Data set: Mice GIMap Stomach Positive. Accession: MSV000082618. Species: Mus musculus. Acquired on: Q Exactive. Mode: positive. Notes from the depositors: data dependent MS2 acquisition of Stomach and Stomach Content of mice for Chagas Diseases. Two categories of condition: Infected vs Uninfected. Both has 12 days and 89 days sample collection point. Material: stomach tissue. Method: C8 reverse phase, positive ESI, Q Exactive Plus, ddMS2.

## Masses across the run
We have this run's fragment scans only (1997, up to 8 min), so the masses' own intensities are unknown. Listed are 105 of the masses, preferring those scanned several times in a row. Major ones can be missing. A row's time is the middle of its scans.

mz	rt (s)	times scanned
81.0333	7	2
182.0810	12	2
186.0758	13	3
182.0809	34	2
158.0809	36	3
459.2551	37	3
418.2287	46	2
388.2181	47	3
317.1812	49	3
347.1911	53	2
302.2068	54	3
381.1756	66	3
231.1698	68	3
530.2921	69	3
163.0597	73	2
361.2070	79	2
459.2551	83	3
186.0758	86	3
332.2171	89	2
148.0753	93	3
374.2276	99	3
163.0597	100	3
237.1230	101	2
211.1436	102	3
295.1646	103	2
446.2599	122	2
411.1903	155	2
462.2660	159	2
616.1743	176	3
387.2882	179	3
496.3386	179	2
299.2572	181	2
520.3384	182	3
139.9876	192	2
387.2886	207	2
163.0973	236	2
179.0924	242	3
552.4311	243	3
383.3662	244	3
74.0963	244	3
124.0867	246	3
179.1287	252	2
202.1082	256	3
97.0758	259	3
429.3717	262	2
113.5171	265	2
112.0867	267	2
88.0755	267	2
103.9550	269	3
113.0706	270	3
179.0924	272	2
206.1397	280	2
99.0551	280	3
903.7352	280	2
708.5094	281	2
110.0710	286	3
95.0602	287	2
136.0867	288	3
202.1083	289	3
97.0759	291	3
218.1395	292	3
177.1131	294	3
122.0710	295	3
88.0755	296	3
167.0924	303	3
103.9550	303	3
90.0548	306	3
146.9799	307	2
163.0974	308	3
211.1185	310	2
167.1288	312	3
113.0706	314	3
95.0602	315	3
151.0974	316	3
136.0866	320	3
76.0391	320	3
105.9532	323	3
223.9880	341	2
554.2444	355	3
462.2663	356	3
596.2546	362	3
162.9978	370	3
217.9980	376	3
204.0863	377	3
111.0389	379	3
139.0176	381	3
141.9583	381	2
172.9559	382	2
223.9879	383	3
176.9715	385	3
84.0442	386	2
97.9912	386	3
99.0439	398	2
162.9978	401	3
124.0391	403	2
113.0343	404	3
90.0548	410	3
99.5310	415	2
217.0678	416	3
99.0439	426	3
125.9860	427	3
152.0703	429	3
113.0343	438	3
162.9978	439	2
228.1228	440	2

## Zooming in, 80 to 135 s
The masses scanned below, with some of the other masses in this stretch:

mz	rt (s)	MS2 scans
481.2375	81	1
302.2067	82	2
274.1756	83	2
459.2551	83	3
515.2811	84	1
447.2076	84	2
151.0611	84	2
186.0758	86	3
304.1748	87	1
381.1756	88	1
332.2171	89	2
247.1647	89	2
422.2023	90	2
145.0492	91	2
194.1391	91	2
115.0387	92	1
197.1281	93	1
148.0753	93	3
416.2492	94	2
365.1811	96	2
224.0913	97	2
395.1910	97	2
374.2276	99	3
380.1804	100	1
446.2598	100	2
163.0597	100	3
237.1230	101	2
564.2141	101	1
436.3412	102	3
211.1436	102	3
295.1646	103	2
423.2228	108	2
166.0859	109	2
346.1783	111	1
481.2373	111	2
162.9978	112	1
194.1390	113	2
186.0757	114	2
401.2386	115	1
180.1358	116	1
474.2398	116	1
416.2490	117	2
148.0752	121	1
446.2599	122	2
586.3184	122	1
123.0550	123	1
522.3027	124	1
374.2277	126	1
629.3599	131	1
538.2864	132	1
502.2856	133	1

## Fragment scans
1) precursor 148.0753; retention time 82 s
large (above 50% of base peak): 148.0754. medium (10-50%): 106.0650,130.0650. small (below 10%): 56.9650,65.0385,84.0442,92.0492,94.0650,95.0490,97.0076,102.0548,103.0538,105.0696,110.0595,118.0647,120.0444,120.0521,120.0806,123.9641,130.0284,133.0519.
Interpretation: [M+H]+ of C9H9NO; a weak lead is O=C1CCc2ccccc2N1 or something close to it. Likely class: Quinolines and derivatives.
Chance of each structure for C9H9NO [M+H]+:
- O=C1CCc2ccccc2N1: 43%
- none of these: 57%
Annotated peaks:
- 65.0385 C5H5+ (C4H5NO lost)
- 84.0442 C4H6NO+ (C5H4 lost)
- 92.0492 C6H6N+ (C3H4O lost)
- 94.0650 C6H8N+ (C3H2O lost)
- 103.0538 C8H7+ (CH3NO lost)
- 105.0696 C8H9+ (HNCO lost)
- 106.0650 C7H8N+ (C2H2O lost)
- 120.0444 C7H6NO+ (C2H4 lost)
- 120.0806 C8H10N+ (CO lost)
- 130.0650 C9H8N+ (H2O lost)
- 148.0754 C9H10NO+ (precursor)

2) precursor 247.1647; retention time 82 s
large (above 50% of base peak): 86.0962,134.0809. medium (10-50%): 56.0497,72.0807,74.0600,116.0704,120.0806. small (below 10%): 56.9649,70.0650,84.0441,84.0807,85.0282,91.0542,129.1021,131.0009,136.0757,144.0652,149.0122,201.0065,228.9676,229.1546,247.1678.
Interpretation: Ion C11H23N2O4+, likely [M+H]+ of C11H22N2O4; structure open. Likely class: Carboxylic acids and derivatives.
Annotated peaks:
- 56.0497 C3H6N+
- 70.0650 C4H8N+
- 72.0807 C4H10N+
- 74.0600 C3H8NO+
- 84.0441 C4H6NO+
- 84.0807 C5H10N+
- 85.0282 C4H5O2+
- 86.0962 C5H12N+
- 91.0542 C7H7+
- 116.0704 C5H10NO2+
- 120.0806 C8H10N+
- 129.1021 C6H13N2O+
- 134.0809 C5H12NO3+
- 144.0652 C6H10NO3+
- 229.1546 C11H21N2O3+ (H2O lost)

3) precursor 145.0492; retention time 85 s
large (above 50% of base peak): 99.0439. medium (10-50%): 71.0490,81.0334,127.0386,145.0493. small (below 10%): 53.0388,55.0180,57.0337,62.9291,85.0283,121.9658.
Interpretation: Ion formula C6H9O4+; adduct and structure open.
Annotated peaks:
- 53.0388 C4H5+ (C2H4O4 lost)
- 55.0180 C3H3O+ (C3H6O3 lost)
- 57.0337 C3H5O+ (C3H4O3 lost)
- 71.0490 C4H7O+ (C2H2O3 lost)
- 81.0334 C5H5O+ (CH2O2 + H2O lost)
- 85.0283 C4H5O2+ (C2H4O2 lost)
- 99.0439 C5H7O2+ (CH2O2 lost)
- 127.0386 C6H7O3+ (H2O lost)
- 145.0493 C6H9O4+ (precursor)

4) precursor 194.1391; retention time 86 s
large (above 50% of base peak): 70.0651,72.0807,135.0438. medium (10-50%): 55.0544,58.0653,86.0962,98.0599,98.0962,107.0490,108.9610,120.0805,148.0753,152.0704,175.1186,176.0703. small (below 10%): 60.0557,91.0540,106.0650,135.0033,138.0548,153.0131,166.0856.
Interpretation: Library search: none. No formula scored well. Low-mass fragments fit 120.0805 C8H10N+, 86.0962 C5H12N+, 72.0807 C4H10N+, 58.0653 C3H8N+.

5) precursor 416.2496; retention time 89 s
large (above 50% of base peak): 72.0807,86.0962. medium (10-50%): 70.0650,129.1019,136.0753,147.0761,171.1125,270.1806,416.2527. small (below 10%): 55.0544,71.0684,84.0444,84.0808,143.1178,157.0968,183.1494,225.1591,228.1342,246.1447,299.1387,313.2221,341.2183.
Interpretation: [M+H]+ of C18H33N5O6; a weak lead is CCC(C)C(N)C(=O)NCC(=O)NC(C(=O)NC(C)C(=O)NCC(=O)O)C(C)C or something close to it. Likely class: Polypeptides.
Annotated peaks:
- 55.0544 C4H7+
- 70.0650 C4H8N+
- 72.0807 C4H10N+
- 84.0444 C4H6NO+
- 84.0808 C5H10N+
- 86.0962 C5H12N+
- 129.1019 C6H13N2O+
- 136.0753 C8H10NO+
- 143.1178 C7H15N2O+
- 147.0761 C5H11N2O3+
- 171.1125 C8H15N2O2+
- 225.1591 C12H21N2O2+
- 228.1342 C10H18N3O3+
- 246.1447 C10H20N3O4+
- 270.1806 C13H24N3O3+
- 313.2221 C15H29N4O3+
- 341.2183 C16H29N4O4+ (C2H5NO2 lost)
- 416.2527 C18H34N5O6+ (precursor)

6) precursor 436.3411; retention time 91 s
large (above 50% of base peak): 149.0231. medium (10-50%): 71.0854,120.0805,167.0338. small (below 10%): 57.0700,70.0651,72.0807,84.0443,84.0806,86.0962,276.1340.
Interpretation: Ion formula C26H46NO4+; adduct and structure open. Likely class: Benzene and substituted derivatives.
Annotated peaks:
- 57.0700 C4H9+
- 71.0854 C5H11+
- 149.0231 C8H5O3+
- 167.0338 C8H7O4+

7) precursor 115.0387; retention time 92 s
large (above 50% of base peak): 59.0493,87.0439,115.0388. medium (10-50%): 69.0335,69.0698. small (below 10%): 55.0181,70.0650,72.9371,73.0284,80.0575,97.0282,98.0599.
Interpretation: Ion C5H7O3+, likely [M+H]+ of C5H6O3; structure open.
Annotated peaks:
- 55.0181 C3H3O+ (C2H4O2 lost)
- 59.0493 C3H7O+ (C2O2 lost)
- 69.0335 C4H5O+ (CH2O2 lost)
- 73.0284 C3H5O2+ (C2H2O lost)
- 87.0439 C4H7O2+ (CO lost)
- 97.0282 C5H5O2+ (H2O lost)
- 115.0388 C5H7O3+ (precursor)

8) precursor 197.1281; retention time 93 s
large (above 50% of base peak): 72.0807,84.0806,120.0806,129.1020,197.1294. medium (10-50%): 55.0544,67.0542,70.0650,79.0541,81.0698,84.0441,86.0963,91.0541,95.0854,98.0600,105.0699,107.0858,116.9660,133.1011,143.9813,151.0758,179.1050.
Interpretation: Best ion formula, uncertain: C10H17N2O2+.
Annotated peaks:
- 55.0544 C4H7+
- 67.0542 C5H7+
- 70.0650 C4H8N+
- 72.0807 C4H10N+
- 79.0541 C6H7+
- 81.0698 C6H9+
- 84.0441 C4H6NO+
- 84.0806 C5H10N+
- 86.0963 C5H12N+
- 91.0541 C7H7+
- 95.0854 C7H11+
- 98.0600 C5H8NO+ (C5H9NO lost)
- 105.0699 C8H9+ (C2H8N2O2 lost)
- 107.0858 C8H11+ (C2H6N2O2 lost)
- 120.0806 C8H10N+ (C2H7NO2 lost)
- 129.1020 C6H13N2O+ (C4H4O lost)
- 151.0758 C9H11O2+ (CH6N2 lost)
- 197.1294 C10H17N2O2+ (precursor)

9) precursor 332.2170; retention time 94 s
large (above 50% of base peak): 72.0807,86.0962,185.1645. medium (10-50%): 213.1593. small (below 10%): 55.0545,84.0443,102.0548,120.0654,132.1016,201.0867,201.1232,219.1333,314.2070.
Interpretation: Ion C15H30N3O5+, likely [M+H]+ of C15H29N3O5; structure open.
Chance of each structure for C15H29N3O5 [M+H]+:
- Leu-Val-Thr, CC(C)CC(N)C(=O)NC(C(=O)NC(C(=O)O)C(C)O)C(C)C: 9%
- Ile-Val-Thr, CCC(C)C(N)C(=O)NC(C(=O)NC(C(=O)O)C(C)O)C(C)C: 3%
- none of these: 88%
Annotated peaks:
- 72.0807 C4H10N+
- 84.0443 C4H6NO+
- 86.0962 C5H12N+
- 102.0548 C4H8NO2+
- 185.1645 C10H21N2O+
- 213.1593 C11H21N2O2+
- 314.2070 C15H28N3O4+ (H2O lost)

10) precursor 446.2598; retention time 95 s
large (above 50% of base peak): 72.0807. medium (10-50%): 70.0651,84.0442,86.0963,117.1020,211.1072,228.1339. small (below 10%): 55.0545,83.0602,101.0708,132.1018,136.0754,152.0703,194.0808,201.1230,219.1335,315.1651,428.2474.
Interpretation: Ion C19H36N5O7+, likely [M+H]+ of C19H35N5O7; structure open.
Chance of each structure for C19H35N5O7 [M+H]+:
- CC(C)CC(NC(=O)C(CO)NC(=O)C(CCC(N)=O)NC(=O)C(N)C(C)C)C(=O)O (in silico): 10%
- CCC(C)C(NC(=O)C(CO)NC(=O)C(CCC(N)=O)NC(=O)C(N)C(C)C)C(=O)O (in silico): 5%
- none of these: 85%
Annotated peaks:
- 55.0545 C4H7+
- 70.0651 C4H8N+
- 72.0807 C4H10N+
- 84.0442 C4H6NO+
- 86.0963 C5H12N+
- 101.0708 C4H9N2O+
- 117.1020 C5H13N2O+
- 132.1018 C6H14NO2+
- 152.0703 C8H10NO2+
- 194.0808 C10H12NO3+
- 211.1072 C10H15N2O3+
- 228.1339 C10H18N3O3+
- 315.1651 C13H23N4O5+

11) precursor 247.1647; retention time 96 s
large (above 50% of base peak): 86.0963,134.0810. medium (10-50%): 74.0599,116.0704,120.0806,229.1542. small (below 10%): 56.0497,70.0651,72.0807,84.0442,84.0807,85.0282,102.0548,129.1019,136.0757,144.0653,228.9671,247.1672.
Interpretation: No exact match. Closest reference: Leu-Glu, CC(C)CC(N)C(=O)NC(CCC(=O)O)C(=O)O ([M+H]+ 261.1445), shifted by -13.9793 (+H2 -O). That gives C11H22N2O4 ([M+H]+). The scaffold is a hypothesis.
Annotated peaks:
- 70.0651 C4H8N+
- 72.0807 C4H10N+
- 84.0442 C4H6NO+
- 84.0807 C5H10N+
- 85.0282 C4H5O2+
- 86.0963 C5H12N+
- 102.0548 C4H8NO2+
- 116.0704 C5H10NO2+
- 129.1019 C6H13N2O+
- 134.0810 C5H12NO3+
- 136.0757 C8H10NO+
- 229.1542 C11H21N2O3+ (H2O lost)
- 247.1672 C11H23N2O4+ (precursor)

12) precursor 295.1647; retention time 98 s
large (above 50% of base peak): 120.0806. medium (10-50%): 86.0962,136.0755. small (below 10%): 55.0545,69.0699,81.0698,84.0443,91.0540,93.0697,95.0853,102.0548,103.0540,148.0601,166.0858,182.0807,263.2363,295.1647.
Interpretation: Ion C15H23N2O4+, likely [M+H]+ of C15H22N2O4; structure open. Likely class: Carboxylic acids and derivatives.
Chance of each structure for C15H22N2O4 [M+H]+:
- 2-(6-aminohexanoylamino)-3-(4-hydroxyphenyl)propanoic acid, NCCCCCC(=O)NC(Cc1ccc(O)cc1)C(=O)O: 14%
- H-Leu-Tyr-OH, CC(C)CC(N)C(=O)NC(Cc1ccc(O)cc1)C(=O)O: 13%
- Ile-Tyr, CCC(C)C(N)C(=O)NC(Cc1ccc(O)cc1)C(=O)O: 4%
- none of these: 69%
Annotated peaks:
- 69.0699 C5H9+
- 84.0443 C4H6NO+
- 86.0962 C5H12N+
- 91.0540 C7H7+
- 102.0548 C4H8NO2+
- 103.0540 C8H7+
- 120.0806 C8H10N+
- 136.0755 C8H10NO+
- 148.0601 C5H10NO4+
- 182.0807 C9H12NO3+
- 295.1647 C15H23N2O4+ (precursor)

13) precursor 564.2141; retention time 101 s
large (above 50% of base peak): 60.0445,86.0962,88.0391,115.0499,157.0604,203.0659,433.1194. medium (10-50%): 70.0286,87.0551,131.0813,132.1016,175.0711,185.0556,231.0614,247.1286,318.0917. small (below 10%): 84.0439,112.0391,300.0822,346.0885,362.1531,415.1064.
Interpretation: Ion C21H34N5O13+, likely [M+H]+ of C21H33N5O13; structure open. Likely class: Carboxylic acids and derivatives.
Chance of each structure for C21H33N5O13 [M+H]+:
- CC(C)CC(NC(=O)C(CC(=O)O)NC(=O)C(CC(=O)O)NC(=O)C(CC(=O)O)NC(=O)C(N)CO)C(=O)O (in silico): 13%
- CC(C)CC(NC(=O)C(CC(=O)O)NC(=O)C(CO)NC(=O)C(CC(=O)O)NC(=O)C(N)CC(=O)O)C(=O)O (in silico): 3%
- none of these: 84%
Annotated peaks:
- 60.0445 C2H6NO+
- 70.0286 C3H4NO+
- 84.0439 C4H6NO+
- 86.0962 C5H12N+
- 87.0551 C3H7N2O+
- 88.0391 C3H6NO2+
- 112.0391 C5H6NO2+
- 115.0499 C4H7N2O2+
- 131.0813 C5H11N2O2+
- 132.1016 C6H14NO2+
- 157.0604 C6H9N2O3+
- 175.0711 C6H11N2O4+
- 185.0556 C7H9N2O4+
- 203.0659 C7H11N2O5+
- 231.0614 C8H11N2O6+
- 247.1286 C10H19N2O5+
- 300.0822 C11H14N3O7+
- 318.0917 C11H16N3O8+
- 433.1194 C15H21N4O11+

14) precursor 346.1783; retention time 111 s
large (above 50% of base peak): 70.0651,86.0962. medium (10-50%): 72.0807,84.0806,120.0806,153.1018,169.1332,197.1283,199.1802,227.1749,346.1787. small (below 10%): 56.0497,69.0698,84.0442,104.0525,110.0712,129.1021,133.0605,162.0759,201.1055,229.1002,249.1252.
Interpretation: Ion C15H28N3O4S+, likely [M+H]+ of C15H27N3O4S; structure open. Likely class: Carboxylic acids and derivatives.
Chance of each structure for C15H27N3O4S [M+H]+:
- Pro-Val-Met, CSCCC(NC(=O)C(NC(=O)C1CCCN1)C(C)C)C(=O)O: 8%
- Pro-Met-Val, CSCCC(NC(=O)C1CCCN1)C(=O)NC(C(=O)O)C(C)C: 3%
- none of these: 89%
Annotated peaks:
- 56.0497 C3H6N+
- 69.0698 C5H9+
- 70.0651 C4H8N+
- 72.0807 C4H10N+
- 84.0442 C4H6NO+
- 84.0806 C5H10N+
- 86.0962 C5H12N+
- 104.0525 C4H10NS+
- 120.0806 C8H10N+
- 129.1021 C6H13N2O+
- 153.1018 C8H13N2O+
- 169.1332 C9H17N2O+
- 197.1283 C10H17N2O2+
- 199.1802 C11H23N2O+
- 201.1055 C9H17N2OS+
- 227.1749 C12H23N2O2+
- 229.1002 C10H17N2O2S+
- 346.1787 C15H28N3O4S+ (precursor)

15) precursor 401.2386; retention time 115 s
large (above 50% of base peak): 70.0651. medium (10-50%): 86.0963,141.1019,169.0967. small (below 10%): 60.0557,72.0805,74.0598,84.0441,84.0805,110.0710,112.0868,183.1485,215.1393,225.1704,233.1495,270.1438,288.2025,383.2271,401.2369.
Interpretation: Ion C18H33N4O6+, likely [M+H]+ of C18H32N4O6; structure open. Likely class: Polypeptides.
Chance of each structure for C18H32N4O6 [M+H]+:
- CC(C)CC(NC(=O)C1CCCN1C(=O)C(C)N)C(=O)NC(C(=O)O)C(C)O (in silico): 12%
- none of these: 88%
Annotated peaks:
- 70.0651 C4H8N+
- 72.0805 C4H10N+
- 74.0598 C3H8NO+
- 84.0441 C4H6NO+
- 86.0963 C5H12N+
- 110.0710 C5H8N3+
- 112.0868 C5H10N3+
- 141.1019 C7H13N2O+
- 169.0967 C8H13N2O2+
- 183.1485 C10H19N2O+
- 215.1393 C10H19N2O3+
- 225.1704 C11H21N4O+
- 233.1495 C10H21N2O4+
- 270.1438 C12H20N3O4+
- 383.2271 C18H31N4O5+ (H2O lost)
- 401.2369 C18H33N4O6+ (precursor)

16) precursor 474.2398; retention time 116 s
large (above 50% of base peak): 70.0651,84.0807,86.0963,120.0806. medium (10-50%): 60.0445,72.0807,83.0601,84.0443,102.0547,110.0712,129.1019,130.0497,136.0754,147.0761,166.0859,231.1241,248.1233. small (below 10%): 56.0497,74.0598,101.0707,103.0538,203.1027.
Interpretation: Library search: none. No formula scored well. Low-mass fragments fit 147.0761 C5H11N2O3+, 136.0754 C8H10NO+, 130.0497 C5H8NO3+, 129.1019 C6H13N2O+, 120.0806 C8H10N+, 110.0712 C5H8N3+, 103.0538 C8H7+, 102.0547 C4H8NO2+, 101.0707 C4H9N2O+, 86.0963 C5H12N+, 84.0807 C5H10N+, 84.0443 C4H6NO+, 83.0601 C4H7N2+, 74.0598 C3H8NO+, 72.0807 C4H10N+, 70.0651 C4H8N+, 60.0445 C2H6NO+, 56.0497 C3H6N+.

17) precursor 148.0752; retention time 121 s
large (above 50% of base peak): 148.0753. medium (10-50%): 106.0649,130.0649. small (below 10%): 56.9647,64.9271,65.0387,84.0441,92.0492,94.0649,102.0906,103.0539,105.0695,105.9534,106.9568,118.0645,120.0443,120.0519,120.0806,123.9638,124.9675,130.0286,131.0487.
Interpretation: Ion formula C9H10NO+; adduct and structure open. Likely class: Quinolines and derivatives.
Annotated peaks:
- 65.0387 C5H5+ (C4H5NO lost)
- 84.0441 C4H6NO+ (C5H4 lost)
- 92.0492 C6H6N+ (C3H4O lost)
- 94.0649 C6H8N+ (C3H2O lost)
- 103.0539 C8H7+ (CH3NO lost)
- 105.0695 C8H9+ (HNCO lost)
- 106.0649 C7H8N+ (C2H2O lost)
- 118.0645 C8H8N+ (CH2O lost)
- 120.0443 C7H6NO+ (C2H4 lost)
- 120.0806 C8H10N+ (CO lost)
- 130.0649 C9H8N+ (H2O lost)
- 148.0753 C9H10NO+ (precursor)

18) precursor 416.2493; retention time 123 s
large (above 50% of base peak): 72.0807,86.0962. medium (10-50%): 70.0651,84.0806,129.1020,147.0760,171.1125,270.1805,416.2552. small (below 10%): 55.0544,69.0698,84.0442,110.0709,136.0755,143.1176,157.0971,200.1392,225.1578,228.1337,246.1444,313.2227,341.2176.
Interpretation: [M+H]+ of C18H33N5O6; a weak lead is CCC(C)C(N)C(=O)NCC(=O)NC(C(=O)NC(C)C(=O)NCC(=O)O)C(C)C or something close to it. Likely class: Polypeptides.
Annotated peaks:
- 55.0544 C4H7+
- 69.0698 C5H9+
- 70.0651 C4H8N+
- 72.0807 C4H10N+
- 84.0442 C4H6NO+
- 84.0806 C5H10N+
- 86.0962 C5H12N+
- 110.0709 C5H8N3+
- 129.1020 C6H13N2O+
- 136.0755 C8H10NO+
- 143.1176 C7H15N2O+
- 147.0760 C5H11N2O3+
- 171.1125 C8H15N2O2+
- 228.1337 C10H18N3O3+
- 246.1444 C10H20N3O4+
- 270.1805 C13H24N3O3+
- 313.2227 C15H29N4O3+
- 341.2176 C16H29N4O4+ (C2H5NO2 lost)

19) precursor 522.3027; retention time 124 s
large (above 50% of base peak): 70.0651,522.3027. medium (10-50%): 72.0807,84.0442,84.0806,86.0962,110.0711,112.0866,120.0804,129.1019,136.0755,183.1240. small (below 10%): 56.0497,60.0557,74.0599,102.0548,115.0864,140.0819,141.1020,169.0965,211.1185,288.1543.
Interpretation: Ion C24H40N7O6+, likely [M+H]+ of C24H39N7O6; structure open. Likely class: Polypeptides.
Chance of each structure for C24H39N7O6 [M+H]+:
- CCC(C)C(NC(=O)C(C)NC(=O)C(N)CCCNC(=N)N)C(=O)NC(Cc1ccc(O)cc1)C(=O)O (in silico): 17%
- none of these: 83%
Annotated peaks:
- 56.0497 C3H6N+
- 70.0651 C4H8N+
- 72.0807 C4H10N+
- 74.0599 C3H8NO+
- 84.0442 C4H6NO+
- 84.0806 C5H10N+
- 86.0962 C5H12N+
- 102.0548 C4H8NO2+
- 110.0711 C5H8N3+
- 112.0866 C5H10N3+
- 115.0864 C5H11N2O+
- 120.0804 C8H10N+
- 129.1019 C6H13N2O+
- 136.0755 C8H10NO+
- 140.0819 C6H10N3O+
- 141.1020 C7H13N2O+
- 169.0965 C8H13N2O2+
- 183.1240 C8H15N4O+
- 211.1185 C9H15N4O2+
- 288.1543 C12H22N3O5+
- 522.3027 C24H40N7O6+ (precursor)

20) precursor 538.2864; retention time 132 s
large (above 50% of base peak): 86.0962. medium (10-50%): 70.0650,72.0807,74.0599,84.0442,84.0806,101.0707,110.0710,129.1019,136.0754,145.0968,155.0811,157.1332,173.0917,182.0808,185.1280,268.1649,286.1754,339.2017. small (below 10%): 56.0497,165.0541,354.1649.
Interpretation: Ion C25H40N5O8+, likely [M+H]+ of C25H39N5O8; structure open. Likely class: Polypeptides.
Chance of each structure for C25H39N5O8 [M+H]+:
- CC(C)CC(N)C(=O)NC(C)C(=O)NC(C(=O)NC(C)C(=O)NC(Cc1ccc(O)cc1)C(=O)O)C(C)O (in silico): 20%
- none of these: 80%
Annotated peaks:
- 56.0497 C3H6N+
- 70.0650 C4H8N+
- 72.0807 C4H10N+
- 74.0599 C3H8NO+
- 84.0442 C4H6NO+
- 84.0806 C5H10N+
- 86.0962 C5H12N+
- 101.0707 C4H9N2O+
- 110.0710 C5H8N3+
- 129.1019 C6H13N2O+
- 136.0754 C8H10NO+
- 145.0968 C6H13N2O2+
- 155.0811 C7H11N2O2+
- 157.1332 C8H17N2O+
- 165.0541 C9H9O3+
- 173.0917 C7H13N2O3+
- 182.0808 C9H12NO3+
- 185.1280 C9H17N2O2+
- 268.1649 C13H22N3O3+
- 286.1754 C13H24N3O4+
- 354.1649 C16H24N3O6+

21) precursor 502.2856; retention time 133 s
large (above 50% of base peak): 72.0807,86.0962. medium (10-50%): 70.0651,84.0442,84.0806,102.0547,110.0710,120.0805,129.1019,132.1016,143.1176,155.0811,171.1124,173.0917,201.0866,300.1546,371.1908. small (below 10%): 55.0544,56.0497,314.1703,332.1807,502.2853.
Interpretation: Ion C22H40N5O8+, likely [M+H]+ of C22H39N5O8; structure open. Likely class: Carboxylic acids and derivatives.
Annotated peaks:
- 55.0544 C4H7+
- 56.0497 C3H6N+
- 70.0651 C4H8N+
- 72.0807 C4H10N+
- 84.0442 C4H6NO+
- 84.0806 C5H10N+
- 86.0962 C5H12N+
- 102.0547 C4H8NO2+
- 110.0710 C5H8N3+
- 120.0805 C8H10N+
- 129.1019 C6H13N2O+
- 132.1016 C6H14NO2+
- 143.1176 C7H15N2O+
- 155.0811 C7H11N2O2+
- 171.1124 C8H15N2O2+
- 173.0917 C7H13N2O3+
- 201.0866 C8H13N2O4+
- 300.1546 C13H22N3O5+
- 314.1703 C14H24N3O5+
- 332.1807 C14H26N3O6+
- 371.1908 C16H27N4O6+
- 502.2853 C22H40N5O8+ (precursor)

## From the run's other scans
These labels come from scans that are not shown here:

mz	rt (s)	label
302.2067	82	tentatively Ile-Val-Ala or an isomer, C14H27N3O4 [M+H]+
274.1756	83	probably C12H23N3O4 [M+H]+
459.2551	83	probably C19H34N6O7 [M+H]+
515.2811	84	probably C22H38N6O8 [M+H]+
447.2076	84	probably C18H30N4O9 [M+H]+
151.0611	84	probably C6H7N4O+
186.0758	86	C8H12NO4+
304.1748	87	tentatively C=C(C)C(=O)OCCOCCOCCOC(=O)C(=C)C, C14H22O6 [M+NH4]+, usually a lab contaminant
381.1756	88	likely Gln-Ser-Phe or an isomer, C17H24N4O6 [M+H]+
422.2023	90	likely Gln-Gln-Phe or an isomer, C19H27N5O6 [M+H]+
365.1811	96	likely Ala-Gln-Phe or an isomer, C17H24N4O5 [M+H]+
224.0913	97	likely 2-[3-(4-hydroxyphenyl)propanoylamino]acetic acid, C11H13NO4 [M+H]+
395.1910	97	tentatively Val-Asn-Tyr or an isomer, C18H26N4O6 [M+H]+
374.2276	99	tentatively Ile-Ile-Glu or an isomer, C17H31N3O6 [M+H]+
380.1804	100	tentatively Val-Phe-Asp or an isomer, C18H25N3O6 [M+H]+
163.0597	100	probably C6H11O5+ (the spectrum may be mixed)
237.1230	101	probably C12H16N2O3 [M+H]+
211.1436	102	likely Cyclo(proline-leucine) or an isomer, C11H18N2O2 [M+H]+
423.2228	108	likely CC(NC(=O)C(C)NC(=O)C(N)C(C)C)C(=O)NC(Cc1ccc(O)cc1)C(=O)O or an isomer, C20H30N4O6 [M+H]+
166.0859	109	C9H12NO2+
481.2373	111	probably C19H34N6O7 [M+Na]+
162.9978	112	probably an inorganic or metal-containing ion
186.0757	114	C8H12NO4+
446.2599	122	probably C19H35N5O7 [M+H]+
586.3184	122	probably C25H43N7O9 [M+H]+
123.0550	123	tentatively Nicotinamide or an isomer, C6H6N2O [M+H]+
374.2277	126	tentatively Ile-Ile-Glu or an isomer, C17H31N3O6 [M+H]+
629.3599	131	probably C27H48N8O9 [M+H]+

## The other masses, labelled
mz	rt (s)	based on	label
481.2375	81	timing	probably [M+Na]+ of the molecule that gives 459.2551 (C19H34N6O7)
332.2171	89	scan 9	probably C15H29N3O5 [M+H]+
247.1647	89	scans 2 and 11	probably C11H22N2O4 [M+H]+
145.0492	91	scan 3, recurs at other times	C6H9O4+ (perhaps background, or a peak's tail)
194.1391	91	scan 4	unassigned
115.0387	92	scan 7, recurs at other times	probably C5H6O3 [M+H]+ (perhaps background, or a peak's tail)
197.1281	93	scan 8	tentatively C10H17N2O2+
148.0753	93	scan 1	tentatively O=C1CCc2ccccc2N1 or an isomer, C9H9NO [M+H]+
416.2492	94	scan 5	tentatively CCC(C)C(N)C(=O)NCC(=O)NC(C(=O)NC(C)C(=O)NCC(=O)O)C(C)C or an isomer, C18H33N5O6 [M+H]+
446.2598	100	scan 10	probably C19H35N5O7 [M+H]+
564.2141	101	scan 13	probably C21H33N5O13 [M+H]+
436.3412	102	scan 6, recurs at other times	C26H46NO4+ (perhaps background, or a peak's tail)
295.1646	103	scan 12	probably C15H22N2O4 [M+H]+
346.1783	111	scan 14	probably C15H27N3O4S [M+H]+
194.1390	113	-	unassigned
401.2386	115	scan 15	probably C18H32N4O6 [M+H]+
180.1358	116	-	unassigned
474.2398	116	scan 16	unassigned
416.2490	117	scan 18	tentatively CCC(C)C(N)C(=O)NCC(=O)NC(C(=O)NC(C)C(=O)NCC(=O)O)C(C)C or an isomer, C18H33N5O6 [M+H]+
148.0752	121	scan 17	C9H10NO+
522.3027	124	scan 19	probably C24H39N7O6 [M+H]+
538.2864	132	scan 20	probably C25H39N5O8 [M+H]+
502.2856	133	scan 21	probably C22H39N5O8 [M+H]+

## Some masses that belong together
- At 83 s, 2 masses probably come from one molecule, C19H34N6O7: 459.2551 [M+H]+ and 481.2375 [M+Na]+.